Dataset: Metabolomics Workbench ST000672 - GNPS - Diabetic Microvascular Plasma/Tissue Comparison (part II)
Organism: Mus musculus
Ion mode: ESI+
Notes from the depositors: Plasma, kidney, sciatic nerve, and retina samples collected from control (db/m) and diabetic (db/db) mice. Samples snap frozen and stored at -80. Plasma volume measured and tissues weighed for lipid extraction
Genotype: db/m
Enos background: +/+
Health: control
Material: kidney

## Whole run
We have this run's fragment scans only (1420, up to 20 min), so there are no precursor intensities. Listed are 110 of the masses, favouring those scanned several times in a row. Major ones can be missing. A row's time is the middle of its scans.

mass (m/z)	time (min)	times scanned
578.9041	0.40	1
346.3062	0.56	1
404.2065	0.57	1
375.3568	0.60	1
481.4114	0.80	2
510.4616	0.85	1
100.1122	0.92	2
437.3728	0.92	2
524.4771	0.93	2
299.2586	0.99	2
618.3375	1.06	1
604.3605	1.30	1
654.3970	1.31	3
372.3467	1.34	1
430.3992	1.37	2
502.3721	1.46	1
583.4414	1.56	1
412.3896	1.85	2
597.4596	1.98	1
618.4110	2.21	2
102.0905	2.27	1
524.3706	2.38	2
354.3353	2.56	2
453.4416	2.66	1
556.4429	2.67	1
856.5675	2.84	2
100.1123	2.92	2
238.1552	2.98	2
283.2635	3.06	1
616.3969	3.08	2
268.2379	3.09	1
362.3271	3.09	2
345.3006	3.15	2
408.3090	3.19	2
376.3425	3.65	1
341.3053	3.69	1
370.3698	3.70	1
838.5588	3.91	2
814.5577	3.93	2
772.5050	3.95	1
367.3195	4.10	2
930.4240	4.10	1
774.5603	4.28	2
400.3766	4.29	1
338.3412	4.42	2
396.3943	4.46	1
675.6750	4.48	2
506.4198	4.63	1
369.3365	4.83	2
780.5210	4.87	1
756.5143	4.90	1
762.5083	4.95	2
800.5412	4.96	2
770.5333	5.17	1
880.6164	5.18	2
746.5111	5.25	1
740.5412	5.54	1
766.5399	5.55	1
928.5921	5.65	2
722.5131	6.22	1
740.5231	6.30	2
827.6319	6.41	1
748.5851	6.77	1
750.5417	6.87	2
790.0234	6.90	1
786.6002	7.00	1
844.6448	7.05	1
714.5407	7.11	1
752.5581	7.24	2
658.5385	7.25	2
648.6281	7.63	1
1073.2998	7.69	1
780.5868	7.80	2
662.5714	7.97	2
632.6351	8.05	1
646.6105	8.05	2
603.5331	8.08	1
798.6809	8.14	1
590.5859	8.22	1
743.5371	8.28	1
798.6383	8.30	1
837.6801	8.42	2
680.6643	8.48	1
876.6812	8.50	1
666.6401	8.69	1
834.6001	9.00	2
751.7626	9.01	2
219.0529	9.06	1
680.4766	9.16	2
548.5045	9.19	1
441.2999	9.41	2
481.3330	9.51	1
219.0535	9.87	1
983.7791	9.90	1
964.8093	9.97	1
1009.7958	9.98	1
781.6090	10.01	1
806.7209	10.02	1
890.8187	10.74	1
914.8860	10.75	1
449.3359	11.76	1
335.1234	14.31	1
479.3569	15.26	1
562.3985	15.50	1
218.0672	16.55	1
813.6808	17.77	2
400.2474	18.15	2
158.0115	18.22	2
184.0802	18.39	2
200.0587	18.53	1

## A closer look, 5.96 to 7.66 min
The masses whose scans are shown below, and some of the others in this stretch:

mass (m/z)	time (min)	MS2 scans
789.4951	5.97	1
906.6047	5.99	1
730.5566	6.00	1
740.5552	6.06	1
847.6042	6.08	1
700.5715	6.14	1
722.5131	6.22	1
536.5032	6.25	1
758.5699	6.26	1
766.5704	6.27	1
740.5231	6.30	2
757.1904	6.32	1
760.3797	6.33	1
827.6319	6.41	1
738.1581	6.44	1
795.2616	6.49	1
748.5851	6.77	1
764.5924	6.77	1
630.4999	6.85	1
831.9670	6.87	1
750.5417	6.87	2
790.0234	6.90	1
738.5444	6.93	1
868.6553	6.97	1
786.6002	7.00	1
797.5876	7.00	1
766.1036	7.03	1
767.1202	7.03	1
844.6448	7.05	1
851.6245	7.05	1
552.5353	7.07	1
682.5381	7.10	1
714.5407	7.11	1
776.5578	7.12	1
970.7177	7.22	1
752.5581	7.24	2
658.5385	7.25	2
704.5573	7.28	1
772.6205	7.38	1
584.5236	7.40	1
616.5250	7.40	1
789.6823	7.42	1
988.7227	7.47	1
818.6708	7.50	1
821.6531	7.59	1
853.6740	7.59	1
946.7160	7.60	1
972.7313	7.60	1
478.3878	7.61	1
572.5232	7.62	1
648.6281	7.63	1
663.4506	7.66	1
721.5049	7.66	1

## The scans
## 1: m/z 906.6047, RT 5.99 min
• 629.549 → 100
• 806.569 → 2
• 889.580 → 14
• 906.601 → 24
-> A weak lead: PI 38:3, C47H85O13P, [M+NH4]+. (p = 0.50)

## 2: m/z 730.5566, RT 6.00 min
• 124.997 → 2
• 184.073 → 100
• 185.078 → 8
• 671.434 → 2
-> Candidate ion formulas, none certain: C42H77NNaO7+ 0.12.

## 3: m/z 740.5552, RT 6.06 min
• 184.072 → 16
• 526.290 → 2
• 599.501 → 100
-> Probably PC O-34:4, C42H78NO7P, as [M+H]+. (p = 0.78)

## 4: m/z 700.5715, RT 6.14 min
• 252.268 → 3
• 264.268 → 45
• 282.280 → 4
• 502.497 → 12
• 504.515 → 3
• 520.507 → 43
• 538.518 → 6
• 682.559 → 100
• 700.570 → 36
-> Peaks explained: 682.559 C40H76NO7+, 520.507 C34H66NO2+, 264.268 C18H34N+. [M+H]+ of HexCer 18:1;O2/16:0, C40H77NO8 (rule-based lipid annotation).

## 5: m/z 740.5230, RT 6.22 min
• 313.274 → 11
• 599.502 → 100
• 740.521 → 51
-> Fragment formulas: 599.502 C39H67O4+, 313.274 C19H37O3+. Ion formula C41H75NO8P+; adduct and structure open. (p = 1.00) Likely class: Glycerophospholipids.

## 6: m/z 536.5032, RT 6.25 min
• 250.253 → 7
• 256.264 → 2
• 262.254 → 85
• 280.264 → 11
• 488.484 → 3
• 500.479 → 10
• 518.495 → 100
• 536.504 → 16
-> Fragments: 518.495 C34H64NO2+, 280.264 C18H34NO+, 262.254 C18H32N+, 250.253 C17H32N+. C34H66NO3+; most likely C34H65NO3 as [M+H]+. No structure assigned. (p = 1.00) Likely class: Sphingolipids.

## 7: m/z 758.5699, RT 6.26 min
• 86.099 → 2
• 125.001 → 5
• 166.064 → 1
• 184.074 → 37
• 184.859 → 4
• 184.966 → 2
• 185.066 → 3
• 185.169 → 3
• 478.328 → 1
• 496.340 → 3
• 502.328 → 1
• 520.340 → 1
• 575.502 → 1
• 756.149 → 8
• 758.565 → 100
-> Peaks explained: 502.328 C26H49NO6P+, 496.340 C24H51NO7P+, 125.001 C2H6O4P+. Lipid: PC 34:2 (C42H80NO8P, [M+H]+).

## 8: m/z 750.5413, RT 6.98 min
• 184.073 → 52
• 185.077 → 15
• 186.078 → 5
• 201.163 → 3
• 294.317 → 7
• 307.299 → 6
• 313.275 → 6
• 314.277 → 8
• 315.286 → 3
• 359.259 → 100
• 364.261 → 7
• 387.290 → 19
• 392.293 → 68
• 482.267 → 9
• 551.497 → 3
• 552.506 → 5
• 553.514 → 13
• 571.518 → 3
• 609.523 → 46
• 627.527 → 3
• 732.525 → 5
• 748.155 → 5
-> Fragment formulas: 387.290 C25H39O3+, 359.259 C23H35O3+. Ion formula C43H77NO7P+; adduct and structure open. (p = 1.00)

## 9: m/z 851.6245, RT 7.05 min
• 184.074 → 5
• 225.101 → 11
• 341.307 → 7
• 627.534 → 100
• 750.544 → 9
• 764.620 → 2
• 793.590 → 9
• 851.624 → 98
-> Best ion formula, uncertain: C48H88N2O8P+. Another ion of the same compound would help confirm this.

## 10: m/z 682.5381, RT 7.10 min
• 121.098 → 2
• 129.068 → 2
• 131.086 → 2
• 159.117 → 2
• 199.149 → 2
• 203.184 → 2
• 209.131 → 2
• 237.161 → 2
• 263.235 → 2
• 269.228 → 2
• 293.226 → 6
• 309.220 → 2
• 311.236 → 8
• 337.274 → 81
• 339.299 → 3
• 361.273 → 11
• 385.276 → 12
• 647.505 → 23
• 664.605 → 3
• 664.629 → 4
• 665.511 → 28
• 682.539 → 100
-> Fragment formulas: 665.511 C43H69O5+, 337.274 C21H37O3+. Best ion formula, uncertain: C43H72NO5+.

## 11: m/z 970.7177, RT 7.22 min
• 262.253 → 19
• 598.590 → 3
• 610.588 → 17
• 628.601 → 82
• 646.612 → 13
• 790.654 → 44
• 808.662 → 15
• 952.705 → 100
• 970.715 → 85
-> Assigned product ions: 952.705 C54H98NO12+, 790.654 C48H88NO7+. C54H100NO13+; most likely C54H99NO13 as [M+H]+. No structure assigned. (p = 0.97) Likely class: Sphingolipids.

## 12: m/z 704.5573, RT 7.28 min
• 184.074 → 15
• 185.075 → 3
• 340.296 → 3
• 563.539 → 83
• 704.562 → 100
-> Ion formula C39H79NO7P+; adduct and structure open. (p = 0.99)

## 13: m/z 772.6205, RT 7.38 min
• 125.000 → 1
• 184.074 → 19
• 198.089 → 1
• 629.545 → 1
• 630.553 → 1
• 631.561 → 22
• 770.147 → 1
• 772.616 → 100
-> [M+H]+ of PC O-36:2, C44H86NO7P (rule-based lipid annotation).

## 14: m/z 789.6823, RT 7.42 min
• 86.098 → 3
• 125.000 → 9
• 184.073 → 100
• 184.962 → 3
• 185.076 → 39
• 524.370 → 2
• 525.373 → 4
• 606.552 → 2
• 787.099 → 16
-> sphingomyelin; SM 40:0;O2; C45H93N2O6P; [M+H]+.

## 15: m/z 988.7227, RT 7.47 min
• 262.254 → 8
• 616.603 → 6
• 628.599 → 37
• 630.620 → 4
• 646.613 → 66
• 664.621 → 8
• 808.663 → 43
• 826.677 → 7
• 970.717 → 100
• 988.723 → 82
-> Assigned product ions: 970.717 C54H100NO13+, 616.603 C41H78NO2+, 262.254 C18H32N+. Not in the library, but it fragments like Hex2Cer 41:2;O2 offset by +30.0106 = +CH2O. So [M+H]+ of C54H101NO14. Treat the relationship as a lead only.

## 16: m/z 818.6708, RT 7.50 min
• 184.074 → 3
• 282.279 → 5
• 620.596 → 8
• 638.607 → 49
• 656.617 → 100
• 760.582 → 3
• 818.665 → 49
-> Assigned product ions: 656.617 C40H82NO5+, 638.607 C40H80NO4+. C46H92NO10+; most likely C46H91NO10 as [M+H]+. No structure assigned. (p = 1.00) Likely class: Sphingolipids.

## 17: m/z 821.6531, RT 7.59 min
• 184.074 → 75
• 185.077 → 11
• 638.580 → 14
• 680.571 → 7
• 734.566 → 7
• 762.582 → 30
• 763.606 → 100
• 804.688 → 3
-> Fragment formulas: 763.606 C43H85N2NaO5P+, 762.582 C43H82NNaO6P+, 680.571 C39H80NNaO4P+. Probably SM 41:2;O2, C46H91N2O6P, as [M+Na]+. (p = 0.86)

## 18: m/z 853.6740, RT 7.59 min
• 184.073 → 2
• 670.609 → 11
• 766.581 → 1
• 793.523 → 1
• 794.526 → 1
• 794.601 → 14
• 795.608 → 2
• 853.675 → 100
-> A weak lead: SM 42:1;O3, C47H95N2O7P, [M+Na]+. Another ion of the same compound would help confirm this. (p = 0.51)

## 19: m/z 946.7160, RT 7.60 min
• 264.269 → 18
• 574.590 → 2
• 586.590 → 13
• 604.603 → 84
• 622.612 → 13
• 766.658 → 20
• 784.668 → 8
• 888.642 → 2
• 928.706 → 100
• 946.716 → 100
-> Fragment formulas: 928.706 C52H98NO12+, 766.658 C46H88NO7+, 604.603 C40H78NO2+, 264.269 C18H34N+. C52H100NO13+; most likely C52H99NO13 as [M+H]+. No structure assigned. (p = 1.00) Likely class: Sphingolipids.

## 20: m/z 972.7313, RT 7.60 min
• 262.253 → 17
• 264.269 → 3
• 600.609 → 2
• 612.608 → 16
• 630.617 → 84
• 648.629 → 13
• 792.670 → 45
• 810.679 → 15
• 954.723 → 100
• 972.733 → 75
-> Assigned product ions: 954.723 C54H100NO12+, 792.670 C48H90NO7+, 630.617 C42H80NO2+, 262.253 C18H32N+. A weak lead: Hex2Cer 42:2;O2, C54H101NO13, [M+H]+. (p = 0.56)

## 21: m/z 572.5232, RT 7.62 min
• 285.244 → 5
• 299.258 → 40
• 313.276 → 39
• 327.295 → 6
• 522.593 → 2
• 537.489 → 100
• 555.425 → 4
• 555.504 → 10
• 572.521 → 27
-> Peaks explained: 537.489 C34H65O4+, 313.276 C19H37O3+, 299.258 C18H35O3+. The fragments point to diacylglycerol: DG 15:0_16:0, C34H66O5, [M+NH4]+.

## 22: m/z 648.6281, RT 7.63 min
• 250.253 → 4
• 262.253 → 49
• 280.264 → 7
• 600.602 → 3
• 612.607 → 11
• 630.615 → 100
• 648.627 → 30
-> Peaks explained: 612.607 C42H78NO+, 262.253 C18H32N+. Ion formula C42H82NO3+; adduct and structure open.

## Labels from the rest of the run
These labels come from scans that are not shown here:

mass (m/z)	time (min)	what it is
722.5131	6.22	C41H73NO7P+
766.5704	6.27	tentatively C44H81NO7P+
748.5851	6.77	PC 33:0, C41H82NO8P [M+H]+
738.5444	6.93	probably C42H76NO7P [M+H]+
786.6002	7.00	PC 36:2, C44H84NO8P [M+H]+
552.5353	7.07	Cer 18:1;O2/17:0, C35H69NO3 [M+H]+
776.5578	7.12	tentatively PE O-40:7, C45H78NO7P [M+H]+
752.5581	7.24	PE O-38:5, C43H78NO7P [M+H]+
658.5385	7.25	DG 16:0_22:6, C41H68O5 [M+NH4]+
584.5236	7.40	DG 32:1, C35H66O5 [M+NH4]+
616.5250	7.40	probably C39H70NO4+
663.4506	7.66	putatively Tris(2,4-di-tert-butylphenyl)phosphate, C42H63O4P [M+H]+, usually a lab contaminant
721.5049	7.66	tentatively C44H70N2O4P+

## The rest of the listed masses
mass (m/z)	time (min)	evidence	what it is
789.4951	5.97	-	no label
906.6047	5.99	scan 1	tentatively PI 38:3, C47H85O13P [M+NH4]+
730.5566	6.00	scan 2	no label
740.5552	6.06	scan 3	likely PC O-34:4, C42H78NO7P [M+H]+
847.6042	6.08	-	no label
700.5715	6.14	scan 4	HexCer 18:1;O2/16:0, C40H77NO8 [M+H]+
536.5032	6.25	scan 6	probably C34H65NO3 [M+H]+
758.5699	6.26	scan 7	PC 34:2, C42H80NO8P [M+H]+
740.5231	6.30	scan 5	C41H75NO8P+
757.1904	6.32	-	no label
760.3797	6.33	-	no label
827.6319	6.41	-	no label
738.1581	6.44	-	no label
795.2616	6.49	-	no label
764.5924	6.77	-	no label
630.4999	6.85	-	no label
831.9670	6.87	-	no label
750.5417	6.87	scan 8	C43H77NO7P+
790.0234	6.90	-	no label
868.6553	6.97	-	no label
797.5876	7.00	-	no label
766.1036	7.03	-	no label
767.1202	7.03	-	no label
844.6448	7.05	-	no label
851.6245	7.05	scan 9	tentatively C48H88N2O8P+
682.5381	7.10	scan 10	tentatively C43H72NO5+
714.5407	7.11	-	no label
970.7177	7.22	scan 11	probably C54H99NO13 [M+H]+
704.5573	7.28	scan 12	C39H79NO7P+
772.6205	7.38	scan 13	PC O-36:2, C44H86NO7P [M+H]+
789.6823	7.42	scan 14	SM 40:0;O2, C45H93N2O6P [M+H]+
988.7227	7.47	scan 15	probably C54H101NO14 [M+H]+
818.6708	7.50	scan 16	probably C46H91NO10 [M+H]+
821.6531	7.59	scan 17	likely SM 41:2;O2, C46H91N2O6P [M+Na]+
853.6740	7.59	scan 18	tentatively SM 42:1;O3, C47H95N2O7P [M+Na]+
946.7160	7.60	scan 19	probably C52H99NO13 [M+H]+
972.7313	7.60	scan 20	tentatively Hex2Cer 42:2;O2, C54H101NO13 [M+H]+
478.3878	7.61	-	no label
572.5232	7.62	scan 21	DG 15:0_16:0, C34H66O5 [M+NH4]+
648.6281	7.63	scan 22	probably C42H82NO3+